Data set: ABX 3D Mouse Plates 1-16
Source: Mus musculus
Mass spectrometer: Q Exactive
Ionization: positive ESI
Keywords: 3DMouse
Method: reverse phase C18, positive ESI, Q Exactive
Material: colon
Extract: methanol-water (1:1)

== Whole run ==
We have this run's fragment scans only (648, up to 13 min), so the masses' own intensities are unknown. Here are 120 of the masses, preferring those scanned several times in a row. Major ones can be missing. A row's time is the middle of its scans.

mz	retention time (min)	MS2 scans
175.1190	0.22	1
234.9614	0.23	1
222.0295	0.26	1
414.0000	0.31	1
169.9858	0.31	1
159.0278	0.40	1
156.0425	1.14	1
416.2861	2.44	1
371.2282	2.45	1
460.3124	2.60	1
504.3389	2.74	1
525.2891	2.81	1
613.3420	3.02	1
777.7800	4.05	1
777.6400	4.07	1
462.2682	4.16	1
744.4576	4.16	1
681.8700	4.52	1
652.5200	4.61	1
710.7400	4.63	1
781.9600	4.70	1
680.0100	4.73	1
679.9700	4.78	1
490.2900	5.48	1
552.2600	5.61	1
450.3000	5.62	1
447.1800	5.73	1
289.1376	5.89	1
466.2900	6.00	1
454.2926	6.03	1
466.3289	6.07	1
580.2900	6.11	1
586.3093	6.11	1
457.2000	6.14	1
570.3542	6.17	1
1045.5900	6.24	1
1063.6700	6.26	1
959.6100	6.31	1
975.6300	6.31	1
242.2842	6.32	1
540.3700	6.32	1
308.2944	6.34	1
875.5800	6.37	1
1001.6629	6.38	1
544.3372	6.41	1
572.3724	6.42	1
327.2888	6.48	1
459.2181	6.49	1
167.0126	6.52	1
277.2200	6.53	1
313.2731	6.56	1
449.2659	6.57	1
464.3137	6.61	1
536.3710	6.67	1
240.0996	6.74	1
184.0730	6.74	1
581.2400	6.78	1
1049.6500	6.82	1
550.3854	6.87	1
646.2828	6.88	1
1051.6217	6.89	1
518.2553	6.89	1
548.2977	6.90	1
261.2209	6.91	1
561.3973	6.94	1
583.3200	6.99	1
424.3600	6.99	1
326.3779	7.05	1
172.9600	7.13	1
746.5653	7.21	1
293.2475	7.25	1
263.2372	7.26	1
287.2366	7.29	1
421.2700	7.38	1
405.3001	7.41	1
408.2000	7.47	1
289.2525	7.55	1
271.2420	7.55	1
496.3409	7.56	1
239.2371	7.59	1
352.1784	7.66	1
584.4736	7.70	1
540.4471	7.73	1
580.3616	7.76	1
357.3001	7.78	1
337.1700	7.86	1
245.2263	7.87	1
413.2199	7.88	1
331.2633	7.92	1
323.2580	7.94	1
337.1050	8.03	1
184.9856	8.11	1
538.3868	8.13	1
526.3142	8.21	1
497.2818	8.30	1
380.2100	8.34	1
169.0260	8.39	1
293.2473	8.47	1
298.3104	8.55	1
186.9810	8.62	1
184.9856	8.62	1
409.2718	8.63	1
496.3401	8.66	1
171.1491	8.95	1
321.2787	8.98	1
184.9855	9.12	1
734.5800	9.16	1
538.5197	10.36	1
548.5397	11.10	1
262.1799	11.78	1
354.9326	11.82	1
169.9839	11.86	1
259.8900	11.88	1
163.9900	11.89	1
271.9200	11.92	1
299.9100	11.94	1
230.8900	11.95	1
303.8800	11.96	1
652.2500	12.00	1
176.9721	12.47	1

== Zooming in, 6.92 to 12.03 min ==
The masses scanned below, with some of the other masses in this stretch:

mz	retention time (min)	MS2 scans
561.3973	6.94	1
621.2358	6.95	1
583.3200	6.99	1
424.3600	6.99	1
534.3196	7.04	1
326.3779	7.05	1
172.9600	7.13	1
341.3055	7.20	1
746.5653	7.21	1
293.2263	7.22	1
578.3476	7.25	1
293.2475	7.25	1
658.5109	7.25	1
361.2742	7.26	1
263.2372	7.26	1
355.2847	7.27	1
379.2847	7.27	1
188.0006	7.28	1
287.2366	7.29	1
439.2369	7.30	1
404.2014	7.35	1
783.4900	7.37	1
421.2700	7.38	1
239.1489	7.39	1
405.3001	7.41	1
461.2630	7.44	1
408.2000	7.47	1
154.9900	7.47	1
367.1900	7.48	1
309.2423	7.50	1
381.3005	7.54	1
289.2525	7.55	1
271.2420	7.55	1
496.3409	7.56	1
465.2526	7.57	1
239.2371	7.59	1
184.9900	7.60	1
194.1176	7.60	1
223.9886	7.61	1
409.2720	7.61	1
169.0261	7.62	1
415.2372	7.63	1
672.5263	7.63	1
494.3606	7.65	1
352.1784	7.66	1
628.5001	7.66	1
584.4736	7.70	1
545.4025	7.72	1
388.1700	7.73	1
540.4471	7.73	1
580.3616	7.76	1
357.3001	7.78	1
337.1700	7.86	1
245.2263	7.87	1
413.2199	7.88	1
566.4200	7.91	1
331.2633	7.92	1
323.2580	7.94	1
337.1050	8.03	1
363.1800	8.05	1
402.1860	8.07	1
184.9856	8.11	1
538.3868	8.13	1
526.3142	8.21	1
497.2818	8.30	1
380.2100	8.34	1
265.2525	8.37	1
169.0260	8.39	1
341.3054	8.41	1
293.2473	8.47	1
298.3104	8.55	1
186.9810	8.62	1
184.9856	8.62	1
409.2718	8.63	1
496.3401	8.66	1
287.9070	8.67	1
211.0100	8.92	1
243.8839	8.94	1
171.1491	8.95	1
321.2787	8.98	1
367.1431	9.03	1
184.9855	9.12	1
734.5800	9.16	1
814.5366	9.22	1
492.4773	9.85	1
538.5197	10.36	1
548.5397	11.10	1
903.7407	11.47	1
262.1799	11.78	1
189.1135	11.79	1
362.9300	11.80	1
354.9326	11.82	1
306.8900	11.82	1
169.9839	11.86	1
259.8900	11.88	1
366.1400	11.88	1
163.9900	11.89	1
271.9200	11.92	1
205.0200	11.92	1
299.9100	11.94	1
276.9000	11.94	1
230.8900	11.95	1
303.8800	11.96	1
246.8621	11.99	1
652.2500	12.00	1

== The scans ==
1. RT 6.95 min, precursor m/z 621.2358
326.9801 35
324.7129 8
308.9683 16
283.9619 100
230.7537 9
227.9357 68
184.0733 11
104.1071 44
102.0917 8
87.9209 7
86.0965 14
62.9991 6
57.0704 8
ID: Low-mass fragments fit 104.1071 C5H14NO+, 102.0917 C5H12NO+, 86.0965 C5H12N+, 57.0704 C4H9+. No formula scored well. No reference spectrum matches.

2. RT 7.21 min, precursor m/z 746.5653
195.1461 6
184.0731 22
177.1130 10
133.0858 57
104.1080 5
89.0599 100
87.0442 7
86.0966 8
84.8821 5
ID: Ion formula probably C37H80NO13+. Confidence 0.66.
Peak assignments:
  87.0442: C4H7O2+
  89.0599: C4H9O2+
  133.0858: C6H13O3+
  177.1130: C8H17O4+
Possible structures for C37H76O13 [M+NH4]+ (probability):
  0.16 CCCCCCCCCCCCCOCCOCCOCCOCCOCCOCCOCCOCCOCCOCCOCCOCCO
  0.06 CCCCCCCCCCCC(C)OCCOCCOCCOCCOCCOCCOCCOCCOCCOCCOCCOCCO (in silico)
  0.78 not listed

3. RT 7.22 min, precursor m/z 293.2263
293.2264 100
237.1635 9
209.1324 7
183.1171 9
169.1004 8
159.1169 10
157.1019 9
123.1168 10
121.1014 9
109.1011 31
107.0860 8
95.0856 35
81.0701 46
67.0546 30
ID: Ion formula C22H29+; adduct and structure open. Confidence 0.95.
Peak assignments:
  67.0546: C5H7+
  81.0701: C6H9+
  95.0856: C7H11+
  107.0860: C8H11+
  109.1011: C8H13+
  121.1014: C9H13+
  123.1168: C9H15+
  157.1019: C12H13+
  159.1169: C12H15+
  169.1004: C13H13+
  183.1171: C14H15+
  209.1324: C16H17+
  237.1635: C18H21+
  293.2264: precursor

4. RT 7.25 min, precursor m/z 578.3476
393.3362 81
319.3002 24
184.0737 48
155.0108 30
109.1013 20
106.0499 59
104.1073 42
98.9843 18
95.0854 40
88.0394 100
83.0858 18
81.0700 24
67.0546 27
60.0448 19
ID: A weak lead: LPS 22:2, C28H52NO9P, [M+H]+. Confidence 0.69.
Peak assignments:
  60.0448: C2H6NO+
  67.0546: C5H7+
  81.0700: C6H9+
  83.0858: C6H11+
  88.0394: C3H6NO2+
  95.0854: C7H11+
  98.9843: H4O4P+
  104.1073: C5H14NO+
  106.0499: C3H8NO3+
  109.1013: C8H13+
  155.0108: C3H8O5P+
  184.0737: C5H15NO4P+
  319.3002: C22H39O+
  393.3362: C25H45O3+

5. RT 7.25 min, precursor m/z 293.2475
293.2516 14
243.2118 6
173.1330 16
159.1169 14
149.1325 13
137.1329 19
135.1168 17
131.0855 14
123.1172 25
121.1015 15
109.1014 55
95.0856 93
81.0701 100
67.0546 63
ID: A weak lead: FA 18:3 methyl ester, C19H32O2, [M+H]+. Confidence 0.58.
Peak assignments:
  67.0546: C5H7+
  81.0701: C6H9+
  95.0856: C7H11+
  109.1014: C8H13+
  121.1015: C9H13+
  123.1172: C9H15+
  131.0855: C10H11+
  135.1168: C10H15+
  137.1329: C10H17+
  149.1325: C11H17+
  159.1169: C12H15+
  243.2118: C18H27+

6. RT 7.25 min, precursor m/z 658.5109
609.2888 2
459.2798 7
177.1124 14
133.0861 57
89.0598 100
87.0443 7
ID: Ion C33H72NO11+, likely [M+NH4]+ of C33H68O11; structure open. Confidence 0.78. Likely class: Organooxygen compounds.
Peak assignments:
  87.0443: C4H7O2+
  89.0598: C4H9O2+
  133.0861: C6H13O3+
  177.1124: C8H17O4+
  459.2798: C20H43O11+
Possible structures for C33H68O11 [M+NH4]+ (probability):
  0.23 C13-Alcohol-10-ethoxylate, CCCCCCCCCCCCCOCCOCCOCCOCCOCCOCCOCCOCCOCCOCCO
  0.20 CCCCCCCCCCCC(C)OCCOCCOCCOCCOCCOCCOCCOCCOCCOCCO
  0.05 CC(C)CCCCCCCCCCOCCOCCOCCOCCOCCOCCOCCOCCOCCOCCO
  0.52 not listed

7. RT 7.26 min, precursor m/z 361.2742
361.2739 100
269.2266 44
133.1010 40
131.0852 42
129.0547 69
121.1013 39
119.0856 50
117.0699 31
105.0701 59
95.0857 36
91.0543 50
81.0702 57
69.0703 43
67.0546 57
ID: Probably MG 20:4, C23H38O4, as [M+H-H2O]+. Confidence 0.71.
Peak assignments:
  67.0546: C5H7+
  69.0703: C5H9+
  81.0702: C6H9+
  91.0543: C7H7+
  95.0857: C7H11+
  105.0701: C8H9+
  117.0699: C9H9+
  119.0856: C9H11+
  121.1013: C9H13+
  129.0547: C6H9O3+
  131.0852: C10H11+
  133.1010: C10H13+
  269.2266: C20H29+
  361.2739: precursor

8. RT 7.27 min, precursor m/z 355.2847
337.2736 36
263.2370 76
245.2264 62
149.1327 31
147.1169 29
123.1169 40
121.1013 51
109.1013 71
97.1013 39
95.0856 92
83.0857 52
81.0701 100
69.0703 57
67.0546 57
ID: Ion C21H39O4+, likely [M+H]+ of C21H38O4; structure open. Confidence 0.97.
Peak assignments:
  67.0546: C5H7+
  69.0703: C5H9+
  81.0701: C6H9+
  83.0857: C6H11+
  95.0856: C7H11+
  97.1013: C7H13+
  109.1013: C8H13+
  121.1013: C9H13+
  123.1169: C9H15+
  147.1169: C11H15+
  149.1327: C11H17+
  245.2264: C18H29+
  263.2370: C18H31O+
  337.2736: C21H37O3+

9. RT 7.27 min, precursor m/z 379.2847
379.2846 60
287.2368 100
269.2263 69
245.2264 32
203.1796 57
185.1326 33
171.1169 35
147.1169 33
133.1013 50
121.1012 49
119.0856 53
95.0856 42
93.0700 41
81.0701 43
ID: Comes out with scan 7, and the two masses fit one molecule, C23H38O4, as [M+H-H2O]+ there and [M+H]+ here. That would make the ion C23H39O4+.
Peak assignments:
  81.0701: C6H9+
  93.0700: C7H9+
  95.0856: C7H11+
  119.0856: C9H11+
  121.1012: C9H13+
  133.1013: C10H13+
  147.1169: C11H15+
  171.1169: C13H15+
  185.1326: C14H17+
  203.1796: C15H23+
  245.2264: C18H29+
  269.2263: C20H29+
  287.2368: C20H31O+
  379.2846: precursor

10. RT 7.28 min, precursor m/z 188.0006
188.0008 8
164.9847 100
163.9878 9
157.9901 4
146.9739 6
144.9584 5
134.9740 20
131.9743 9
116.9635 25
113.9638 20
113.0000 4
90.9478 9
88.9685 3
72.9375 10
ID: Likely inorganic or metal-containing ion. Confidence 0.80.

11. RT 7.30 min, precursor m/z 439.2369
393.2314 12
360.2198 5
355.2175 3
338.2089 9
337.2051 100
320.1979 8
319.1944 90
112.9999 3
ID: Mass differences fit CH2O2 to 393.2314. Candidate ion formulas, none certain: C20H41O6P2+, score 0.21; C21H35N4O4S+, score 0.19. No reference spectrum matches.

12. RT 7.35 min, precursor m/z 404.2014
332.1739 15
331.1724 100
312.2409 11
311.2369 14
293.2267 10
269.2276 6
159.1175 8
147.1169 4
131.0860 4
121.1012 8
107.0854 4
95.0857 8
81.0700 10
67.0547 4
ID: Low-mass fragments fit 159.1175 C12H15+, 121.1012 C9H13+, 95.0857 C7H11+, 81.0700 C6H9+. No formula scored well. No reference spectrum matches.

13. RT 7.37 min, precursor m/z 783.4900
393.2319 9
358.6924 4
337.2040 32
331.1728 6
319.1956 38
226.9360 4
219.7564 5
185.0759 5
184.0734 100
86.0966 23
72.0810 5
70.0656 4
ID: Low-mass fragments fit 86.0966 C5H12N+, 72.0810 C4H10N+. No formula scored well. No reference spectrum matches.

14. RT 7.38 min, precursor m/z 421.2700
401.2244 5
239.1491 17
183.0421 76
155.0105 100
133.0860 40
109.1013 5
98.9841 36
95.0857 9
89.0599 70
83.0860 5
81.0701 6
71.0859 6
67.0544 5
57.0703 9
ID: Low-mass fragments fit 133.0860 C6H13O3+, 95.0857 C7H11+, 89.0599 C4H9O2+, 83.0860 C6H11+, 81.0701 C6H9+, 71.0859 C5H11+, 57.0703 C4H9+. Candidate ion formulas, none certain: C21H42O6P+, score 0.25. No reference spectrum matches.

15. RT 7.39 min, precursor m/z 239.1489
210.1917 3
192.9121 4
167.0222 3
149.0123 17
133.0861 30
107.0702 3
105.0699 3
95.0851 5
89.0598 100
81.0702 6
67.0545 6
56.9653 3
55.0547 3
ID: [M+H]+ of C10H22O6, probably pentaethylene glycol, OCCOCCOCCOCCOCCO. Confidence 0.87. Likely class: Organooxygen compounds.
Peak assignments:
  67.0545: C5H7+
  81.0702: C6H9+
  89.0598: C4H9O2+ (*CCOCCO)
  95.0851: C7H11+
  133.0861: C6H13O3+ (*CCOCCOCCO)
Possible structures for C10H22O6 [M+H]+ (probability):
  0.87 pentaethylene glycol, OCCOCCOCCOCCOCCO
  0.13 not listed

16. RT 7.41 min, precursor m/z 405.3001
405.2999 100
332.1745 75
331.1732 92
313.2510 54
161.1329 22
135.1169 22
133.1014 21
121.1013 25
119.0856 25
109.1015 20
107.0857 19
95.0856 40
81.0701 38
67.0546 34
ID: Ion formula C25H41O4+; adduct and structure open. Confidence 1.00. Likely class: Glycerolipids.
Peak assignments:
  67.0546: C5H7+
  81.0701: C6H9+
  95.0856: C7H11+
  107.0857: C8H11+
  109.1015: C8H13+
  119.0856: C9H11+
  121.1013: C9H13+
  133.1014: C10H13+
  135.1169: C10H15+
  161.1329: C12H17+
  405.2999: precursor

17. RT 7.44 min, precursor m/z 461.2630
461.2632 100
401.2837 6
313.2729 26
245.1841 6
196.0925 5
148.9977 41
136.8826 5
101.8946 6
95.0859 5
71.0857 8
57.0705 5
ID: Tentatively CCCCCCCCCCCCCCCC(=O)OCC(O)COP(=O)(O)OCC or a related isomer (C21H43O7P, [M+Na]+). Confidence 0.52. Likely class: Glycerophospholipids.
Peak assignments:
  57.0705: C4H9+
  71.0857: C5H11+
  95.0859: C7H11+
  148.9977: C2H7NaO4P+
  313.2729: C19H37O3+
  461.2632: precursor

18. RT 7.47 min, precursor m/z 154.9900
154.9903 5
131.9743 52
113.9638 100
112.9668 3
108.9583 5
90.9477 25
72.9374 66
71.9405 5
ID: Likely inorganic or metal-containing ion. Confidence 0.80.

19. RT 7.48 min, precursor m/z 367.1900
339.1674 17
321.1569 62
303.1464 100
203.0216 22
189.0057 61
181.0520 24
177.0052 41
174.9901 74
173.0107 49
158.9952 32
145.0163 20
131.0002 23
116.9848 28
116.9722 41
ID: No formula scored well. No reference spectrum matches.

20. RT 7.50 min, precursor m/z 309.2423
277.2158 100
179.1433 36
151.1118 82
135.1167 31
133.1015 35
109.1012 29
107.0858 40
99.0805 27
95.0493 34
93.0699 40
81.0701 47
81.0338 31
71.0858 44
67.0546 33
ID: A weak lead: FA 18:3;O methyl ester, C19H32O3, [M+H]+. Confidence 0.61.
Peak assignments:
  67.0546: C5H7+
  71.0858: C5H11+
  81.0338: C5H5O+
  81.0701: C6H9+
  93.0699: C7H9+
  95.0493: C6H7O+
  99.0805: C6H11O+
  107.0858: C8H11+
  109.1012: C8H13+
  133.1015: C10H13+
  135.1167: C10H15+
  151.1118: C10H15O+
  179.1433: C12H19O+
  277.2158: C18H29O2+

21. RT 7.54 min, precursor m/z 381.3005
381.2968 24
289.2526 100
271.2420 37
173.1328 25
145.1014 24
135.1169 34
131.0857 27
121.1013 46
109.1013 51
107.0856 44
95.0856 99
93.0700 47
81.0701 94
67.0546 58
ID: Ion C23H41O4+, likely [M+H]+ of C23H40O4; structure open. Confidence 0.97. Likely class: Glycerolipids.
Peak assignments:
  67.0546: C5H7+
  81.0701: C6H9+
  93.0700: C7H9+
  95.0856: C7H11+
  107.0856: C8H11+
  109.1013: C8H13+
  121.1013: C9H13+
  131.0857: C10H11+
  135.1169: C10H15+
  145.1014: C11H13+
  173.1328: C13H17+
  271.2420: C20H31+
  289.2526: C20H33O+
  381.2968: precursor

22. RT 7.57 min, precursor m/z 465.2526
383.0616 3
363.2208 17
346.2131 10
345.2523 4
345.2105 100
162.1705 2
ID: Candidate ion formulas, none certain: C23H37N4O4S+, score 0.09. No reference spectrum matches.

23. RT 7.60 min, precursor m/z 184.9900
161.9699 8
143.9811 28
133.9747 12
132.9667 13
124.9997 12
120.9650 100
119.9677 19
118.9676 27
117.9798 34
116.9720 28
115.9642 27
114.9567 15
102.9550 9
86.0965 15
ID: Likely inorganic or metal-containing ion. Confidence 0.80.

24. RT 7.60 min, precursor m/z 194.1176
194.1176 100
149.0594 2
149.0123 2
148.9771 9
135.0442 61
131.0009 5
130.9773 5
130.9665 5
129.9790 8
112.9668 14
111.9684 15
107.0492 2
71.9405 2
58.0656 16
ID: Ion C11H16NO2+, likely [M]+ of C11H16NO2; structure open. Confidence 0.74.
Peak assignments:
  58.0656: C3H8N+
  135.0442: C8H7O2+
  194.1176: precursor
Possible structures for C11H16NO2 [M]+ (probability):
  0.51 (4-carboxyphenyl)methyl-trimethylazanium, C[N+](C)(C)Cc1ccc(C(=O)O)cc1
  0.49 not listed

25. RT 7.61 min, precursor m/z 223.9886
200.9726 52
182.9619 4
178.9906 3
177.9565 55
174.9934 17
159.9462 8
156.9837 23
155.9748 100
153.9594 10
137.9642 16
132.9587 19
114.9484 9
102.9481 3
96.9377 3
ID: Likely inorganic or metal-containing ion. Confidence 0.80.

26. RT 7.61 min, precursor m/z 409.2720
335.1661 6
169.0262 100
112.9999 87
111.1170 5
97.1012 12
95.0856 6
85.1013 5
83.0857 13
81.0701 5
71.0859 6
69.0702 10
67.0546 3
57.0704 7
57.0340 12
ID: Ion C20H42O6P+, likely [M+H]+ of C20H41O6P; structure open. Confidence 0.90.
Peak assignments:
  57.0340: C3H5O+
  57.0704: C4H9+
  69.0702: C5H9+
  71.0859: C5H11+
  81.0701: C6H9+
  83.0857: C6H11+
  85.1013: C6H13+
  95.0856: C7H11+
  97.1012: C7H13+
  111.1170: C8H15+
  112.9999: CH6O4P+
  169.0262: C4H10O5P+
Possible structures for C20H41O6P [M+H]+ (probability):
  0.19 CCCCCCCCCCCCCCCC1OCC(COP(=O)(O)OC)O1 (in silico)
  0.81 not listed

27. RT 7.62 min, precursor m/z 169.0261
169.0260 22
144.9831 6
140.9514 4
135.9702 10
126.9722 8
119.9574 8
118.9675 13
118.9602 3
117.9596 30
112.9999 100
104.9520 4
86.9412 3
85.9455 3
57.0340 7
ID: Ion C4H10O5P+, likely [M+H]+ of C4H9O5P; structure open. Confidence 0.84. Likely class: Organic phosphoric acids and derivatives. A better scan would help confirm this.
Peak assignments:
  57.0340: C3H5O+
  112.9999: CH6O4P+
  169.0260: precursor
Possible structures for C4H9O5P [M+H]+ (probability):
  0.12 methyl oxiran-2-ylmethyl hydrogen phosphate, COP(=O)(O)OCC1CO1
  0.03 COP1(=O)OCC(O)CO1
  0.85 not listed

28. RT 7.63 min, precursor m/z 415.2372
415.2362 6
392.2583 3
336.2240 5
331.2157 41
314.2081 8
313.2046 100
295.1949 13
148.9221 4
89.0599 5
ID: Low-mass fragments fit 89.0599 C4H9O2+. Candidate ion formulas, none certain: C19H35N4O4S+, score 0.17. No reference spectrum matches.

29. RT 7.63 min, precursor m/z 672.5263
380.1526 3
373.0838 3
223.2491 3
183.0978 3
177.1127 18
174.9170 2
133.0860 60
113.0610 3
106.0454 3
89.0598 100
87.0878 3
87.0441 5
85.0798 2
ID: Ion C34H74NO11+, likely [M+NH4]+ of C34H70O11; structure open. Confidence 0.89. Likely class: Organooxygen compounds.
Peak assignments:
  87.0441: C4H7O2+
  89.0598: C4H9O2+
  133.0860: C6H13O3+
  177.1127: C8H17O4+
Possible structures for C34H70O11 [M+NH4]+ (probability):
  0.28 CCCCCCCCCCCCCCOCCOCCOCCOCCOCCOCCOCCOCCOCCOCCO
  0.05 CCCCCCCCCCCCC(C)OCCOCCOCCOCCOCCOCCOCCOCCOCCOCCO (in silico)
  0.67 not listed

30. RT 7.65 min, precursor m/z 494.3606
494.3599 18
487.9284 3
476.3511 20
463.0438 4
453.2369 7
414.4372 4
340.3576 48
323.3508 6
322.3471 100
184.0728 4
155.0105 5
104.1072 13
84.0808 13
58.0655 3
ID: Probably LPE O-20:1, C25H52NO6P, as [M+H]+. Confidence 0.90.
Peak assignments:
  84.0808: C5H10N+
  104.1072: C5H14NO+
  155.0105: C3H8O5P+
  184.0728: C5H15NO4P+
  322.3471: C22H44N+
  340.3576: C22H46NO+
  476.3511: C25H51NO5P+
  494.3599: precursor

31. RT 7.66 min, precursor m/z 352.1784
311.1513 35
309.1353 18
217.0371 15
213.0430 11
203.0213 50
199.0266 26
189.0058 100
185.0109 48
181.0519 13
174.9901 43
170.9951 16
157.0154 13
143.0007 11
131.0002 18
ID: Likely metal adduct ion. Confidence 0.76.

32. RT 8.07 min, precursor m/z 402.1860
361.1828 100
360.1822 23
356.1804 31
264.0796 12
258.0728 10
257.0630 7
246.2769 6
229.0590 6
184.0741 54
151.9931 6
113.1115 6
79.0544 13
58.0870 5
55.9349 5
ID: Mass differences fit CH2O2 to 356.1804. Low-mass fragments fit 79.0544 C6H7+. No formula scored well. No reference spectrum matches.

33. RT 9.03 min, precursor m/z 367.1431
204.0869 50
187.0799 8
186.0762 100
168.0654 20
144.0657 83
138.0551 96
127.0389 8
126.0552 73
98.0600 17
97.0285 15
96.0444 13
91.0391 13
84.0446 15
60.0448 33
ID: Ion C14H24NO10+, likely [M+H-H2O]+ of C14H25NO11; structure open. Confidence 0.82. Likely class: Organooxygen compounds. What was isolated is the M+1 isotope of that ion.

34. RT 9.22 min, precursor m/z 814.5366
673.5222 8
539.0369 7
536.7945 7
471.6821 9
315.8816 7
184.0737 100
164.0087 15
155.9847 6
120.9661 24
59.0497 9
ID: Ion formula C45H78NNaO8P+; adduct and structure open. This ion alone may not settle the call. Confidence 0.96.
Peak assignments:
  59.0497: C3H7O+
  155.9847: C5H3NO3P+
  164.0087: C2H8NNaO4P+

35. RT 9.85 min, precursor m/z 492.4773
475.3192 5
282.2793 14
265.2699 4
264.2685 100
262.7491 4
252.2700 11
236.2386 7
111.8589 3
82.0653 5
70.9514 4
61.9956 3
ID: Level 3: Cer 18:1;O2/14:0 | C32H63NO3 | [M+H-H2O]+.
Peak assignments:
  82.0653: C5H8N+
  236.2386: C16H30N+
  252.2700: C17H34N+
  264.2685: C18H34N+
  282.2793: C18H36NO+

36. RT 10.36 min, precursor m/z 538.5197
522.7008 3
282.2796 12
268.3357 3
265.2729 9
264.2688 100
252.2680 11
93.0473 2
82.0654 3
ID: Level 3: Cer 18:1;O2/16:0 | C34H67NO3 | [M+H]+.
Peak assignments:
  252.2680: C17H34N+
  264.2688: C18H34N+
  282.2796: C18H36NO+

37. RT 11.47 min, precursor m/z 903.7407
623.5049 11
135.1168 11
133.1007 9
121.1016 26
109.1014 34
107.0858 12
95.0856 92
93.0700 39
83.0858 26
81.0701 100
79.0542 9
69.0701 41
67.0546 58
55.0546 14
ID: Ion C57H100NaO6+, likely [M+Na]+ of C57H100O6; structure open. Confidence 0.89.
Peak assignments:
  55.0546: C4H7+
  67.0546: C5H7+
  69.0701: C5H9+
  79.0542: C6H7+
  81.0701: C6H9+
  83.0858: C6H11+
  93.0700: C7H9+
  95.0856: C7H11+
  107.0858: C8H11+
  109.1014: C8H13+
  121.1016: C9H13+
  133.1007: C10H13+
  135.1168: C10H15+
  623.5049: C41H67O4+

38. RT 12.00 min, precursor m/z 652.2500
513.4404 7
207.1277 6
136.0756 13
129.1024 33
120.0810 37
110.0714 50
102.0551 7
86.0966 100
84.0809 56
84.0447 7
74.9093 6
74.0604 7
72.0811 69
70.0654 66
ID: Low-mass fragments fit 129.1024 C6H13N2O+, 120.0810 C8H10N+, 110.0714 C5H8N3+, 102.0551 C4H8NO2+, 86.0966 C5H12N+, 84.0809 C5H10N+, 84.0447 C4H6NO+, 74.0604 C3H8NO+, 72.0811 C4H10N+, 70.0654 C4H8N+. Candidate ion formulas, none certain: C33H38N3O11+, score 0.12. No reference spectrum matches.

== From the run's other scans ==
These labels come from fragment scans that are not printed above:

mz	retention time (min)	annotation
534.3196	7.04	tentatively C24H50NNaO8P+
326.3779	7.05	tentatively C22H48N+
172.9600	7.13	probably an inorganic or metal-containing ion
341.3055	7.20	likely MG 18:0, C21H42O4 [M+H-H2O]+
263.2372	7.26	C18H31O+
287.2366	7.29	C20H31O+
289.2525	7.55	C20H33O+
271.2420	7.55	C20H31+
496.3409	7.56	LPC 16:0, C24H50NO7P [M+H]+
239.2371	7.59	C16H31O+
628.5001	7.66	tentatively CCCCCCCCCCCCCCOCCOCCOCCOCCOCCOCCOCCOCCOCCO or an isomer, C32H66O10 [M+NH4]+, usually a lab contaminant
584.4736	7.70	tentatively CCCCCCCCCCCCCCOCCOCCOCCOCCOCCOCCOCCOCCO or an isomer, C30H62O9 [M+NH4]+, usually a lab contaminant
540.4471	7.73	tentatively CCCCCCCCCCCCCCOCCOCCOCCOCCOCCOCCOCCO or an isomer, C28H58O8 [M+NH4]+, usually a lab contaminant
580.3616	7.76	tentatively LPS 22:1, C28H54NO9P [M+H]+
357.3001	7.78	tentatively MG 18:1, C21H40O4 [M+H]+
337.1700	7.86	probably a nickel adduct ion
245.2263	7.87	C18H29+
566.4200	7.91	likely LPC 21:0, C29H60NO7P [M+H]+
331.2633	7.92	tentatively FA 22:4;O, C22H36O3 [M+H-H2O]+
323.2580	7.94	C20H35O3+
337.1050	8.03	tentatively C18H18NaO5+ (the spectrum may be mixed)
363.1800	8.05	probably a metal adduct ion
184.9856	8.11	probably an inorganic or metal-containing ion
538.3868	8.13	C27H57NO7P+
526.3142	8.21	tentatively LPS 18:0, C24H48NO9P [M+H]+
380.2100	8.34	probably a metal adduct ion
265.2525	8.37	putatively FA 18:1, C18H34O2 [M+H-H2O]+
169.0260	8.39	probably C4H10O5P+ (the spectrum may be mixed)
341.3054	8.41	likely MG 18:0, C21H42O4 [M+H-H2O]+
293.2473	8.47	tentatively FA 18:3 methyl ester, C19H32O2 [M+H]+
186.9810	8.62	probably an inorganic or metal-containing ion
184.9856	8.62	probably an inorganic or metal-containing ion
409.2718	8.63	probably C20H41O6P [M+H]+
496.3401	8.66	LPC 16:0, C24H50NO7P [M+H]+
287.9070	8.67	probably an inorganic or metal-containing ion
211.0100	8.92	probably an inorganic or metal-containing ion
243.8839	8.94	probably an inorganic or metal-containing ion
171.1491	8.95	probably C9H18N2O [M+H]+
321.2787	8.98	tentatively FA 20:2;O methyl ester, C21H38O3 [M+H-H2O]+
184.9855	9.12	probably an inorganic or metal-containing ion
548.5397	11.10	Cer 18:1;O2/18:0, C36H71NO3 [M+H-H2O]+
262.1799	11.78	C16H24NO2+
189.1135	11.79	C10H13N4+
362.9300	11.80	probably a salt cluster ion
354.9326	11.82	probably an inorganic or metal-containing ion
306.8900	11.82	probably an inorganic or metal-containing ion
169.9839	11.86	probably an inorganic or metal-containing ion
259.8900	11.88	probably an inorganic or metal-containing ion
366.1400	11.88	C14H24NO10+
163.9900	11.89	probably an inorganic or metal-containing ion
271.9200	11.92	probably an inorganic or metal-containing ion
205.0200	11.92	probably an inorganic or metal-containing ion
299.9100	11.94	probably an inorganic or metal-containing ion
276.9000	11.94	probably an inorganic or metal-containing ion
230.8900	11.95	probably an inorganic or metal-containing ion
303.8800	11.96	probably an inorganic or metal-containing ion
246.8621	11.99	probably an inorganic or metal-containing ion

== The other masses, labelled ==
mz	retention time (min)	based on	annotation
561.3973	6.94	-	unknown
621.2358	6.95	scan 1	unknown
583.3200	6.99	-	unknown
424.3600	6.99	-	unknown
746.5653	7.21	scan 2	tentatively C37H80NO13+
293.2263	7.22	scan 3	C22H29+
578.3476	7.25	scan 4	tentatively LPS 22:2, C28H52NO9P [M+H]+
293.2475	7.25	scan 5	tentatively FA 18:3 methyl ester, C19H32O2 [M+H]+
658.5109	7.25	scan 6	probably C33H68O11 [M+NH4]+
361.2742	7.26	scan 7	likely MG 20:4, C23H38O4 [M+H-H2O]+
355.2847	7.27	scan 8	probably C21H38O4 [M+H]+
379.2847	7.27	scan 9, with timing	probably [M+H]+ of the molecule that gives 361.2742 (likely MG 20:4)
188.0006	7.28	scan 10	probably an inorganic or metal-containing ion
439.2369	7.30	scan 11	unknown
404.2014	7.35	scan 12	unknown
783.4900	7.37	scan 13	unknown
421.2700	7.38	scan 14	unknown
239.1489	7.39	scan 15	likely pentaethylene glycol, C10H22O6 [M+H]+, usually a lab contaminant
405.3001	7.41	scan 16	C25H41O4+
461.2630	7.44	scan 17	tentatively CCCCCCCCCCCCCCCC(=O)OCC(O)COP(=O)(O)OCC or an isomer, C21H43O7P [M+Na]+
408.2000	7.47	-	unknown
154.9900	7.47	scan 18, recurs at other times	probably an inorganic or metal-containing ion (perhaps background, or a peak's tail)
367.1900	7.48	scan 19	unknown
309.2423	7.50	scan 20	tentatively FA 18:3;O methyl ester, C19H32O3 [M+H]+
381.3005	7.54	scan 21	probably C23H40O4 [M+H]+
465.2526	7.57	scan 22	unknown
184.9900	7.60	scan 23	probably an inorganic or metal-containing ion
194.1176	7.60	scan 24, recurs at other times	probably C11H16NO2 [M]+ (perhaps background, or a peak's tail)
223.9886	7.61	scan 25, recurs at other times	probably an inorganic or metal-containing ion (perhaps background, or a peak's tail)
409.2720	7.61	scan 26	probably C20H41O6P [M+H]+
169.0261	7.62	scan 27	probably C4H9O5P [M+H]+
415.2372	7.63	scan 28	unknown
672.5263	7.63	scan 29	probably C34H70O11 [M+NH4]+, in a PEG-type series, so probably a contaminant
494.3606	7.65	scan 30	likely LPE O-20:1, C25H52NO6P [M+H]+
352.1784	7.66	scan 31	probably a metal adduct ion
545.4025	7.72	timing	probably [M+Na]+ of the molecule that gives 540.4471 (tentatively CCCCCCCCCCCCCCOCCOCCOCCOCCOCCOCCOCCO or an isomer), usually a lab contaminant
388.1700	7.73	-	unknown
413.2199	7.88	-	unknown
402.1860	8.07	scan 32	unknown
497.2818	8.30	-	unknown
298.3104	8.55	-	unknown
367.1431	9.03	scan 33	perhaps an isotope peak of C14H24NO10+
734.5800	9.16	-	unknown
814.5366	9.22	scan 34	probably C45H78NNaO8P+
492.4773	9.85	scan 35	Cer 18:1;O2/14:0, C32H63NO3 [M+H-H2O]+
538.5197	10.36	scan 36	Cer 18:1;O2/16:0, C34H67NO3 [M+H]+
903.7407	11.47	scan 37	probably C57H100O6 [M+Na]+
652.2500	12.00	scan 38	unknown

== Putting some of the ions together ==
- At 7.26 min, 2 masses probably come from one molecule, likely MG 20:4 (C23H38O4): 361.2742 [M+H-H2O]+ and 379.2847 [M+H]+.
- At 7.73 min, 2 masses probably come from one molecule, tentatively CCCCCCCCCCCCCCOCCOCCOCCOCCOCCOCCOCCO or an isomer (C28H58O8), usually a lab contaminant: 540.4471 [M+NH4]+ and 545.4025 [M+Na]+.